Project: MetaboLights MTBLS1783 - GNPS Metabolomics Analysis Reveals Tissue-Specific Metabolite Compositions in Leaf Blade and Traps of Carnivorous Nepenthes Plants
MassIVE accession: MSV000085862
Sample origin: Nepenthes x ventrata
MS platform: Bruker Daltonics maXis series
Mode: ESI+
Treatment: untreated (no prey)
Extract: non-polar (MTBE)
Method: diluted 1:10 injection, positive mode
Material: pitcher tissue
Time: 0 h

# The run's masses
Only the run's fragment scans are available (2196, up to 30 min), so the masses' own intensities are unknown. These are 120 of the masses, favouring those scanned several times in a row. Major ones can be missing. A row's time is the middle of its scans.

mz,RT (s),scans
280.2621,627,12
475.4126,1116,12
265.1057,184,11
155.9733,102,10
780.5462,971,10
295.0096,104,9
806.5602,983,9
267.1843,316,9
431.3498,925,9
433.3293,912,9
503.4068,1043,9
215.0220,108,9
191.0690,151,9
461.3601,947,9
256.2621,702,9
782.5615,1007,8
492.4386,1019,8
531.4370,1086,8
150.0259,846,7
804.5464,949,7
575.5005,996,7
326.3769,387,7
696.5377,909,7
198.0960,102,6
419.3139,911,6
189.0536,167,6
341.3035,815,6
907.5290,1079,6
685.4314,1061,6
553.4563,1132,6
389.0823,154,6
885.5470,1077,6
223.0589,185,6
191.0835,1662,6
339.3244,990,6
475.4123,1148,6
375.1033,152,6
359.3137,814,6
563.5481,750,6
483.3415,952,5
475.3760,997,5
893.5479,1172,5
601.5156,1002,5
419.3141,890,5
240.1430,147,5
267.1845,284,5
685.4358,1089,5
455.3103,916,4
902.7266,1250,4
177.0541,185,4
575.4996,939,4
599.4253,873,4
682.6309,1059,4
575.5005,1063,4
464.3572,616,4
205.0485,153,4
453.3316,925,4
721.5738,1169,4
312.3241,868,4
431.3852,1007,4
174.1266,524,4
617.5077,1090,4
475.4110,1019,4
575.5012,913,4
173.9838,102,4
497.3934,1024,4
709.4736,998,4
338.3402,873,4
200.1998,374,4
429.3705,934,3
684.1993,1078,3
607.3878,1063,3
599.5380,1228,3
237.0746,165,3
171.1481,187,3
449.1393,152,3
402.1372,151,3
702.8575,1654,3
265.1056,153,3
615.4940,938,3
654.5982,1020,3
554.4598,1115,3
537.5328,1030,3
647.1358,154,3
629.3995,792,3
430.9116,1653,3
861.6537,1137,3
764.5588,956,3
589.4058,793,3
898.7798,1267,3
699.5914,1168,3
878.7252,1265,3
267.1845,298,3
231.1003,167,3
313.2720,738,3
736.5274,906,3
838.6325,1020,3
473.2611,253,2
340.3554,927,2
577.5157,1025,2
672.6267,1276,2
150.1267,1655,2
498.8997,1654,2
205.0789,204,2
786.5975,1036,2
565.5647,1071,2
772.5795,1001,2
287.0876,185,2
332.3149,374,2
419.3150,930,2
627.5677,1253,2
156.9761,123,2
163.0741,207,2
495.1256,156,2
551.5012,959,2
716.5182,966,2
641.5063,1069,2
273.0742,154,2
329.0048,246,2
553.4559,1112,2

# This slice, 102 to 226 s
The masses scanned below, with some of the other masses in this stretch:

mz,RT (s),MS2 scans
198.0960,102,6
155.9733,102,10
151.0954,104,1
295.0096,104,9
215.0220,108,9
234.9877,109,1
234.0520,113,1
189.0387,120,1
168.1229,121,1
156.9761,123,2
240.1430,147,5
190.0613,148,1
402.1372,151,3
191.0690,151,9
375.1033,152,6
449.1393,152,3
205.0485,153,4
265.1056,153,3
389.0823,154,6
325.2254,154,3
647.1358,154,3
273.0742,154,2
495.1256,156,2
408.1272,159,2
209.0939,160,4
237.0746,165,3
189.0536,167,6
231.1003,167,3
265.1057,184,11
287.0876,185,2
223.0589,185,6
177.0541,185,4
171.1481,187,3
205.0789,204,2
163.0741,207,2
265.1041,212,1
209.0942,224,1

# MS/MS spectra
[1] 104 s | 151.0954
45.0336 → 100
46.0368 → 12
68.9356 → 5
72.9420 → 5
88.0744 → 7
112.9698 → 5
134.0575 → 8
Likely formula C6H14O4 ([M+H]+, ion C6H15O4+). Estimated probability 0.80.
Ranked candidates for C6H14O4 [M+H]+:
Triethylene glycol, OCCOCCOCCO (0.44)
2,4-dimethoxybutane-1,3-diol, COCC(O)C(CO)OC (0.07)
4-methoxypentane-1,2,3-triol, COC(C)C(O)C(O)CO (0.03)
none of these (0.46)
Peak assignments:
45.0336: C2H5O+ (C4H10O3 lost)

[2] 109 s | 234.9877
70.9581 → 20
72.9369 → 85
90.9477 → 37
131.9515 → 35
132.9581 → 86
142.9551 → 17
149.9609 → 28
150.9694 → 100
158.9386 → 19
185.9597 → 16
Reads as inorganic or metal-containing ion. Estimated probability 0.65.

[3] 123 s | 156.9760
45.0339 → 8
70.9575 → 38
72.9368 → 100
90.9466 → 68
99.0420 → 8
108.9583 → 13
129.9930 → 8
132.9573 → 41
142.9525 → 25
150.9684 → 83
Reads as inorganic or metal-containing ion. Estimated probability 0.80.

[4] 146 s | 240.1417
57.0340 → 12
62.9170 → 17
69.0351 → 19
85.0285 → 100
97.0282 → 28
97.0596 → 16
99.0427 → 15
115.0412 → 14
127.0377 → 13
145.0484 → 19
Likely formula C9H18O6 ([M+NH4]+, ion C9H22NO6+). Estimated probability 0.89. Likely class: Organooxygen compounds. This scan alone may not settle the call.
Ranked candidates for C9H18O6 [M+NH4]+:
2-(hydroxymethyl)-6-propan-2-yloxyoxane-3,4,5-triol, CC(C)OC1OC(CO)C(O)C(O)C1O (0.31)
2-(hydroxymethyl)-6-propoxyoxane-3,4,5-triol, CCCOC1OC(CO)C(O)C(O)C1O (0.17)
none of these (0.52)
Peak assignments:
57.0340: C3H5O+
85.0285: C4H5O2+
97.0282: C5H5O2+
145.0484: C6H9O4+

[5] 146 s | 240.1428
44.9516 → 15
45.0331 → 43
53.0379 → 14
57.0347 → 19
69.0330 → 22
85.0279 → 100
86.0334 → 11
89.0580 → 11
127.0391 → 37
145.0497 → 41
Likely formula C9H18O6 ([M+NH4]+, ion C9H22NO6+). Estimated probability 0.92. Likely class: Organooxygen compounds. This scan alone may not settle the call.
Ranked candidates for C9H18O6 [M+NH4]+:
2-(hydroxymethyl)-6-propan-2-yloxyoxane-3,4,5-triol, CC(C)OC1OC(CO)C(O)C(O)C1O (0.35)
2-(hydroxymethyl)-6-propoxyoxane-3,4,5-triol, CCCOC1OC(CO)C(O)C(O)C1O (0.19)
none of these (0.46)
Peak assignments:
45.0331: C2H5O+ (C7H17NO5 lost)
53.0379: C4H5+
69.0330: C4H5O+
85.0279: C4H5O2+
127.0391: C6H7O3+
145.0497: C6H9O4+

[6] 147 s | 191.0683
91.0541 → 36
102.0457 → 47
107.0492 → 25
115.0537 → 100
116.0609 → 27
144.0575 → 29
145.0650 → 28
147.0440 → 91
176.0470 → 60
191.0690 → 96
The ion is C11H11O3+. Estimated probability 1.00.
Peak assignments:
91.0541: C7H7+ (C4H4O3 lost)
102.0457: C8H6+•
107.0492: C7H7O+ (C4H4O2 lost)
115.0537: C9H7+ (C2H4O3 lost)
144.0575: C10H8O+•
145.0650: C10H9O+ (CH2O2 lost)
147.0440: C9H7O2+ (C2H4O lost)
176.0470: C10H8O3+•
191.0690: C11H11O3+ (precursor)

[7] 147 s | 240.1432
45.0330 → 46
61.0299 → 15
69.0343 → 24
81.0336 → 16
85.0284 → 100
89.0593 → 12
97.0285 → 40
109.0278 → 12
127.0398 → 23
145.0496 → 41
Likely formula C9H18O6 ([M+NH4]+, ion C9H22NO6+). Estimated probability 0.96. Likely class: Organooxygen compounds.
Ranked candidates for C9H18O6 [M+NH4]+:
2-(hydroxymethyl)-6-propan-2-yloxyoxane-3,4,5-triol, CC(C)OC1OC(CO)C(O)C(O)C1O (0.33)
2-(hydroxymethyl)-6-propoxyoxane-3,4,5-triol, CCCOC1OC(CO)C(O)C(O)C1O (0.22)
none of these (0.45)
Peak assignments:
45.0330: C2H5O+ (C7H17NO5 lost)
69.0343: C4H5O+
81.0336: C5H5O+
85.0284: C4H5O2+
89.0593: C4H9O2+ (C5H13NO4 lost)
97.0285: C5H5O2+
109.0278: C6H5O2+
145.0496: C6H9O4+

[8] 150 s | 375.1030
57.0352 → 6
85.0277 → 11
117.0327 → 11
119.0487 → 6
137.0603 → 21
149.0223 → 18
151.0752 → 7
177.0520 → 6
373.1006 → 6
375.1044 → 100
Best ion formula, uncertain: C17H20NaO8+. Estimated probability 0.86.
Peak assignments:
85.0277: C4H5O2+
117.0327: C8H5O+
119.0487: C8H7O+
137.0603: C8H9O2+
149.0223: C8H5O3+
151.0752: C9H11O2+
177.0520: C8H10NaO3+ (C9H10O5 lost)

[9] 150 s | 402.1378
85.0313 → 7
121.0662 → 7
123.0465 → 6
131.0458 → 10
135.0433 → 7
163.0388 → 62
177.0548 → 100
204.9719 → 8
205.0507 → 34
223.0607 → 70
Best ion formula, uncertain: C17H24NO10+. Another ion of the same compound would help confirm this. Estimated probability 0.66.
Peak assignments:
135.0433: C8H7O2+
163.0388: C9H7O3+
177.0548: C10H9O3+
223.0607: C11H11O5+ (C6H13NO5 lost)

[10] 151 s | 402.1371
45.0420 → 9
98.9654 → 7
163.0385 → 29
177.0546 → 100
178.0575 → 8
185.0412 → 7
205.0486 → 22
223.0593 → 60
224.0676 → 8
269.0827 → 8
Likely formula C17H20O10 ([M+NH4]+, ion C17H24NO10+). Estimated probability 0.79.
Peak assignments:
163.0385: C9H7O3+
177.0546: C10H9O3+
205.0486: C11H9O4+ (C6H15NO6 lost)
223.0593: C11H11O5+ (C6H13NO5 lost)

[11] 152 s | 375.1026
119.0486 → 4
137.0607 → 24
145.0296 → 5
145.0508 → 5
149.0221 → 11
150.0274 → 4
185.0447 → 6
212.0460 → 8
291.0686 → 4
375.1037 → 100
Best ion formula, uncertain: C17H20NaO8+. This scan alone may not settle the call.

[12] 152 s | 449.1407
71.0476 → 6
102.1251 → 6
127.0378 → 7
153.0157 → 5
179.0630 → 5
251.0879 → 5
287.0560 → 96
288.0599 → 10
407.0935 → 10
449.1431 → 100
Best ion formula, uncertain: C20H26NaO10+. This scan alone may not settle the call.

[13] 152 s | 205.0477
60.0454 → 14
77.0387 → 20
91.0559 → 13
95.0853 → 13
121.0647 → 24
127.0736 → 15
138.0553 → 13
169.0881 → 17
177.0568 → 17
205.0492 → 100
The ion is C11H9O4+. This scan alone may not settle the call.

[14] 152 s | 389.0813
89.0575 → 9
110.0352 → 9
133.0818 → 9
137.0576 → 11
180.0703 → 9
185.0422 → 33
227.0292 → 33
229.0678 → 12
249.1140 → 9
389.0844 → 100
The ion is C17H18NaO9+. This scan alone may not settle the call.

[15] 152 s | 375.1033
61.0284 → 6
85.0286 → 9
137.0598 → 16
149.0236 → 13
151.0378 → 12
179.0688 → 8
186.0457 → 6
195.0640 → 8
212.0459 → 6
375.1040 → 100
Best ion formula, uncertain: C17H20NaO8+. This scan alone may not settle the call. Estimated probability 0.84.
Peak assignments:
61.0284: C2H5O2+
85.0286: C4H5O2+
137.0598: C8H9O2+
149.0236: C8H5O3+
151.0378: C8H7O3+
195.0640: C10H11O4+ (C7H9NaO4 lost)
375.1040: C17H20NaO8+ (precursor)

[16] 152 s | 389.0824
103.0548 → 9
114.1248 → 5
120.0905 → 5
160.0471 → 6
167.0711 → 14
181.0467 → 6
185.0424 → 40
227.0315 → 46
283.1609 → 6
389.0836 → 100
Likely formula C17H18O9 ([M+Na]+, ion C17H18NaO9+). Estimated probability 0.82.
Ranked candidates for C17H18O9 [M+Na]+:
Isopsoralenoside, O=C(O)C=Cc1ccc2occc2c1OC1OC(CO)C(O)C(O)C1O (0.05)
Psoralenoside, O=C(O)C=Cc1cc2ccoc2cc1OC1OC(CO)C(O)C(O)C1O (0.05)
none of these (0.90)
Peak assignments:
103.0548: C8H7+
181.0467: C7H10NaO4+
185.0424: C6H10NaO5+
227.0315: C11H8NaO4+ (C6H10O5 lost)
389.0836: C17H18NaO9+ (precursor)

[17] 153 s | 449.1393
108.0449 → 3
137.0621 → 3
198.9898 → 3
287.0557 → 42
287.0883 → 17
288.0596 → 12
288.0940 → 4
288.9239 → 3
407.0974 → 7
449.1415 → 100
Best ion formula, uncertain: C20H26NaO10+. The call may need more than this one scan.

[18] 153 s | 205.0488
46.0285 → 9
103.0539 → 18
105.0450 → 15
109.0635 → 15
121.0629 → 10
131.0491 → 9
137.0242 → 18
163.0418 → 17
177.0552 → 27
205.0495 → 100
Best ion formula, uncertain: C11H9O4+.

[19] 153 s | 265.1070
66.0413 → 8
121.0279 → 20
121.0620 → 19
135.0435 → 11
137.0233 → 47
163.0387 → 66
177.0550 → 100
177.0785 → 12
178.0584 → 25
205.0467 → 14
No annotation.

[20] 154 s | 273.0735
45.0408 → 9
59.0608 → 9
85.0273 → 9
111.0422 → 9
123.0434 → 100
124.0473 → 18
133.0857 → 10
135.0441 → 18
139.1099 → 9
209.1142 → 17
Best ion formula, uncertain: C15H13O5+. Estimated probability 0.82.
Peak assignments:
123.0434: C7H7O2+ (C8H6O3 lost)
135.0441: C8H7O2+ (C7H6O3 lost)

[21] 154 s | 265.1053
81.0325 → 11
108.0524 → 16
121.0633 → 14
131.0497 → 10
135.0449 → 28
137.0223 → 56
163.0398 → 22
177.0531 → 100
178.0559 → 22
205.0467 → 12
Unknown.

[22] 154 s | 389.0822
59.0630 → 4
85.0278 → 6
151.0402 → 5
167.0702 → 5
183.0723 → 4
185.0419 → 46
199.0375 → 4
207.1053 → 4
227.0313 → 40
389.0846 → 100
Likely formula C17H18O9 ([M+Na]+, ion C17H18NaO9+). Estimated probability 0.87.
Ranked candidates for C17H18O9 [M+Na]+:
Psoralenoside, O=C(O)C=Cc1cc2ccoc2cc1OC1OC(CO)C(O)C(O)C1O (0.08)
O=C(O)c1cc(OC2OC(CO)C(O)C(O)C2O)c2ccccc2c1O (0.04)
Isopsoralenoside, O=C(O)C=Cc1ccc2occc2c1OC1OC(CO)C(O)C(O)C1O (0.04)
none of these (0.84)
Peak assignments:
85.0278: C4H5O2+
167.0702: C9H11O3+
185.0419: C6H10NaO5+
227.0313: C11H8NaO4+ (C6H10O5 lost)
389.0846: C17H18NaO9+ (precursor)

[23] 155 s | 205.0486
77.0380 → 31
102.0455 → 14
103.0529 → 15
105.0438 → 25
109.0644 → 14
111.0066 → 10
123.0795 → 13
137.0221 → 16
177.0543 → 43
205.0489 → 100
The ion is C11H9O4+.

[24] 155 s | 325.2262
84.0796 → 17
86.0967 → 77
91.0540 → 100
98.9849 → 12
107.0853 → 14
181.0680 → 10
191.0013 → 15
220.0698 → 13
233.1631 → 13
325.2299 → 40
The ion is C21H29N2O+. This scan alone may not settle the call. Estimated probability 0.98.
Peak assignments:
86.0967: C5H12N+
91.0540: C7H7+
107.0853: C8H11+
325.2299: C21H29N2O+ (precursor)

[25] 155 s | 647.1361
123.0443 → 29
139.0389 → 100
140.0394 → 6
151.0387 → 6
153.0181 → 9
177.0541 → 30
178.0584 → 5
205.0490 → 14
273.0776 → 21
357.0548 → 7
By mass alone: 139.0389 C7H7O3+, 123.0443 C7H7O2+.

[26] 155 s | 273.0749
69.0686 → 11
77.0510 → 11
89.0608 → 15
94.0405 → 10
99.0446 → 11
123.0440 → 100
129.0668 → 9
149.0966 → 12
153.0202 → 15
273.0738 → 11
Best ion formula, uncertain: C15H13O5+. Estimated probability 0.57.
Peak assignments:
99.0446: C5H7O2+ (C10H6O3 lost)
123.0440: C7H7O2+ (C8H6O3 lost)
273.0738: C15H13O5+ (precursor)

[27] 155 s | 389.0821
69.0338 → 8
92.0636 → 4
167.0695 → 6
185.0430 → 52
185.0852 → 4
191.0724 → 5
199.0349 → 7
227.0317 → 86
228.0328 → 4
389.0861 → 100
Losses from the precursor: C6H10O5 to 227.0317. By mass alone: 69.0338 C4H5O+.

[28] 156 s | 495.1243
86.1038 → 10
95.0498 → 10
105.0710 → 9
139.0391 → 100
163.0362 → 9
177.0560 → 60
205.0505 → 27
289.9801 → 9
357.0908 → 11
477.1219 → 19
Best ion formula, uncertain: C26H23O10+. This scan alone may not settle the call.

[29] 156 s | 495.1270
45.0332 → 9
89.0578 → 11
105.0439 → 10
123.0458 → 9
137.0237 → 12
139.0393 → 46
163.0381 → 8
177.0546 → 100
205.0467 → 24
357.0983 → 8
Best ion formula, uncertain: C26H23O10+. This scan alone may not settle the call. Estimated probability 0.80.
Peak assignments:
45.0332: C2H5O+
137.0237: C7H5O3+
139.0393: C7H7O3+
163.0381: C9H7O3+
177.0546: C10H9O3+

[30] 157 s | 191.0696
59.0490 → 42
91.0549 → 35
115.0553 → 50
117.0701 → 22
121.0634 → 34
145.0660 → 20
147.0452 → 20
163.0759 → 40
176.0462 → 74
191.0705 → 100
Likely formula C11H10O3 ([M+H]+, ion C11H11O3+). This scan alone may not settle the call. Estimated probability 0.91.
Peak assignments:
59.0490: C3H7O+ (C8H4O2 lost)
91.0549: C7H7+ (C4H4O3 lost)
117.0701: C9H9+ (C2H2O3 lost)
163.0759: C10H11O2+ (CO lost)
176.0462: C10H8O3+•
191.0705: C11H11O3+ (precursor)

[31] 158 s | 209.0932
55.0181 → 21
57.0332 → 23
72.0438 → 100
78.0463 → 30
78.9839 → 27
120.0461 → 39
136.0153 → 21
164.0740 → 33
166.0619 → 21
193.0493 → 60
Likely formula C7H16N2O3S ([M+H]+, ion C7H17N2O3S+). This scan alone may not settle the call. Estimated probability 0.87.
Peak assignments:
55.0181: C3H3O+
57.0332: C3H5O+ (C4H12N2O2S lost)
72.0438: C3H6NO+ (C4H11NO2S lost)
78.0463: C6H6+•
78.9839: CH3O2S+ (C6H14N2O lost)
164.0740: C6H14NO2S+ (CH3NO lost)

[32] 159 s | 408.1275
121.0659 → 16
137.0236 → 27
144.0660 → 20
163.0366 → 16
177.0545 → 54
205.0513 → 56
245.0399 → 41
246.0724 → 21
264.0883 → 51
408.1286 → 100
Losses from the precursor: C8H13NO5 to 205.0513. By mass alone: 144.0660 C6H10NO3+.

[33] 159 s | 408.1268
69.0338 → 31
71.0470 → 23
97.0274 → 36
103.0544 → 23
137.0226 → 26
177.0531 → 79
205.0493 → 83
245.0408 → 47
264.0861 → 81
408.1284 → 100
Losses from the precursor: C8H13NO5 to 205.0493. By mass alone: 103.0544 C8H7+, 69.0338 C4H5O+.

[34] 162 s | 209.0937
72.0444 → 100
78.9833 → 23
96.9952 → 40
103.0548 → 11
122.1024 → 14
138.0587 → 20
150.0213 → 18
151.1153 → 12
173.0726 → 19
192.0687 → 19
Best ion formula, uncertain: C7H17N2O3S+. This scan alone may not settle the call. Estimated probability 0.72.
Peak assignments:
72.0444: C3H6NO+ (C4H11NO2S lost)
96.9952: CH5O3S+ (C6H12N2 lost)
138.0587: C4H12NO2S+ (C3H5NO lost)
150.0213: C4H8NO3S+ (C3H9N lost)
192.0687: C7H14NO3S+ (NH3 lost)

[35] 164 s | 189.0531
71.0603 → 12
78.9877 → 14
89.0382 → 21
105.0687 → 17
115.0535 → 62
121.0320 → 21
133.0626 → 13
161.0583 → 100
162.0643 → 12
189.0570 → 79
Losses from the precursor: CO to 161.0583, C2H2O3 to 115.0535. By mass alone: 115.0535 C9H7+, 89.0382 C7H5+, 71.0603 C3H7N2+.

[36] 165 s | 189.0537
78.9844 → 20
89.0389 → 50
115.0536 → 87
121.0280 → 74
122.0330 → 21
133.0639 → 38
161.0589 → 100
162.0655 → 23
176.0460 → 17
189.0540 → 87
Likely Plumbagin, CC1=CC(=O)c2c(O)cccc2C1=O or a close isomer (C11H8O3, [M+H]+). Estimated probability 0.73. Likely class: Naphthalenes.
Ranked candidates for C11H8O3 [M+H]+:
Plumbagin, CC1=CC(=O)c2c(O)cccc2C1=O (0.28)
Isoplumbagin, CC1=CC(=O)c2cccc(O)c2C1=O (0.07)
none of these (0.65)
Peak assignments:
89.0389: C7H5+ (C4H4O3 lost)
115.0536: C9H7+ (C2H2O3 lost)
121.0280: C7H5O2+ (C4H4O lost)
133.0639: C9H9O+ (C2O2 lost)
161.0589: C10H9O2+ (CO lost)
176.0460: C10H8O3+•
189.0540: C11H9O3+ (precursor)

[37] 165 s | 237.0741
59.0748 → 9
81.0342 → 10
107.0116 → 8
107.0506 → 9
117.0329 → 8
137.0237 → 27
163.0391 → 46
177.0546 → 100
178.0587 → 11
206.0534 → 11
Likely formula C12H12O5 ([M+H]+, ion C12H13O5+). This scan alone may not settle the call. Estimated probability 0.75.
Peak assignments:
81.0342: C5H5O+ (C7H8O4 lost)
117.0329: C8H5O+ (C4H8O4 lost)
137.0237: C7H5O3+ (C5H8O2 lost)
163.0391: C9H7O3+ (C3H6O2 lost)
177.0546: C10H9O3+ (C2H4O2 lost)

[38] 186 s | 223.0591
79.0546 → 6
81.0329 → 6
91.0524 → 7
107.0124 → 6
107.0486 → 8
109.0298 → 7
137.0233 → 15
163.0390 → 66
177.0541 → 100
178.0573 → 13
Likely formula C11H10O5 ([M+H]+, ion C11H11O5+). Estimated probability 0.96.
Peak assignments:
79.0546: C6H7+ (C5H4O5 lost)
81.0329: C5H5O+ (C6H6O4 lost)
107.0486: C7H7O+ (C4H4O4 lost)
137.0233: C7H5O3+ (C4H6O2 lost)
163.0390: C9H7O3+ (C2H4O2 lost)
177.0541: C10H9O3+ (CH2O2 lost)

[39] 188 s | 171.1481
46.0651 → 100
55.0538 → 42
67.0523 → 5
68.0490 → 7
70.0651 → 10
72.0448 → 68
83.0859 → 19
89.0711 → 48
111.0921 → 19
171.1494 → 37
3-Cyclohexyl-1,1-dimethylurea, CN(C)C(=O)NC1CCCCC1 or a close isomer (C9H18N2O, [M+H]+). Estimated probability 0.94. Likely class: Organic carbonic acids and derivatives.
Ranked candidates for C9H18N2O [M+H]+:
3-Cyclohexyl-1,1-dimethylurea, CN(C)C(=O)NC1CCCCC1 (0.45)
none of these (0.55)
Peak assignments:
46.0651: C2H8N+ (C7H11NO lost)
55.0538: C4H7+ (C5H12N2O lost)
68.0490: C4H6N+ (C5H13NO lost)
70.0651: C4H8N+ (C5H11NO lost)
72.0448: C3H6NO+ (C6H13N lost)
83.0859: C6H11+ (C3H8N2O lost)
89.0711: C3H9N2O+ (C6H10 lost)
111.0921: C6H11N2+ (C3H8O lost)
171.1494: C9H19N2O+ (precursor)

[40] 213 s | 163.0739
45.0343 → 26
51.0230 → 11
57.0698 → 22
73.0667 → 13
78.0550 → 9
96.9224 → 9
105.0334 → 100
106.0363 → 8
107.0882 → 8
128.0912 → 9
Likely formula C10H10O2 ([M+H]+, ion C10H11O2+). This scan alone may not settle the call. Estimated probability 0.77.
Ranked candidates for C10H10O2 [M+H]+:
Benzoylacetone, CC(=O)CC(=O)c1ccccc1 (0.31)
1-(7-methoxycyclohepta-1,3,4,6-tetraen-1-yl)ethanone, COC1=CC=C=CC=C1C(C)=O (0.09)
1-phenylbutane-1,2-dione, CCC(=O)C(=O)c1ccccc1 (0.03)
Allyl benzoate, C=CCOC(=O)c1ccccc1 (0.03)
none of these (0.54)
Peak assignments:
45.0343: C2H5O+ (C8H6O lost)
51.0230: C4H3+ (C6H8O2 lost)
105.0334: C7H5O+ (C3H6O lost)

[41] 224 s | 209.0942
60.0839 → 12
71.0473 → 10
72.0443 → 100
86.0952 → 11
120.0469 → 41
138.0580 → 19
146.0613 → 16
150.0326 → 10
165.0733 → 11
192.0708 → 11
Likely formula C7H16N2O3S ([M+H]+, ion C7H17N2O3S+). Estimated probability 0.89.
Peak assignments:
72.0443: C3H6NO+ (C4H11NO2S lost)
120.0469: C4H10NOS+ (C3H7NO2 lost)
138.0580: C4H12NO2S+ (C3H5NO lost)

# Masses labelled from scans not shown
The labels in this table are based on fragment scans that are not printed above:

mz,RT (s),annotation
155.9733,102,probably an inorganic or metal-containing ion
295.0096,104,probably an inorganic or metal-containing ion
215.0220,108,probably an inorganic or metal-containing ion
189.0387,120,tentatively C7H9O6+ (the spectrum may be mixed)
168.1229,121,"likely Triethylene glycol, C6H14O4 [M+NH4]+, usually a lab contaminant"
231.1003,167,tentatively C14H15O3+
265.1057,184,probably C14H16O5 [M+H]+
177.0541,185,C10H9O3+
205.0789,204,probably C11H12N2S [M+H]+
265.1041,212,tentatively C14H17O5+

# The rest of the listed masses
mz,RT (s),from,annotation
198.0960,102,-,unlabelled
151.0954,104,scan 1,probably C6H14O4 [M+H]+
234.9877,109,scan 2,probably an inorganic or metal-containing ion
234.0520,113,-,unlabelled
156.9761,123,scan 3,probably an inorganic or metal-containing ion
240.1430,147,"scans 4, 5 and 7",probably C9H18O6 [M+NH4]+
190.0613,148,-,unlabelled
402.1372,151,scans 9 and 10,probably C17H20O10 [M+NH4]+
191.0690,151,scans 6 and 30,probably C11H10O3 [M+H]+
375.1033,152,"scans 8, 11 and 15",tentatively C17H20NaO8+
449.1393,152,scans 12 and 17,tentatively C20H26NaO10+
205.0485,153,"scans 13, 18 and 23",probably C11H9O4+
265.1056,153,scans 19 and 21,unlabelled
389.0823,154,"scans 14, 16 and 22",probably C17H18O9 [M+Na]+
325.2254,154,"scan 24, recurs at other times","probably C21H29N2O+ (perhaps background, or a peak's tail)"
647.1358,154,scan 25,unlabelled
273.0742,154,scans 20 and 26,tentatively C15H13O5+
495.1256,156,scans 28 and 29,tentatively C26H23O10+
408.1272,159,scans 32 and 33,unlabelled
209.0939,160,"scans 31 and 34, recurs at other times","probably C7H16N2O3S [M+H]+ (perhaps background, or a peak's tail)"
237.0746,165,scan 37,probably C12H12O5 [M+H]+
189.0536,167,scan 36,"likely Plumbagin or an isomer, C11H8O3 [M+H]+"
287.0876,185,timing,probably [M+Na]+ of the molecule that gives 265.1057 (C14H16O5)
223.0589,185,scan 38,probably C11H10O5 [M+H]+
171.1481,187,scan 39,"3-Cyclohexyl-1,1-dimethylurea or an isomer, C9H18N2O [M+H]+"
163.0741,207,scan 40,probably C10H10O2 [M+H]+
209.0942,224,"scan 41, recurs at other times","probably C7H16N2O3S [M+H]+ (perhaps background, or a peak's tail)"

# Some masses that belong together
- At 184 s, 2 masses probably come from one molecule, C14H16O5: 265.1057 [M+H]+ and 287.0876 [M+Na]+.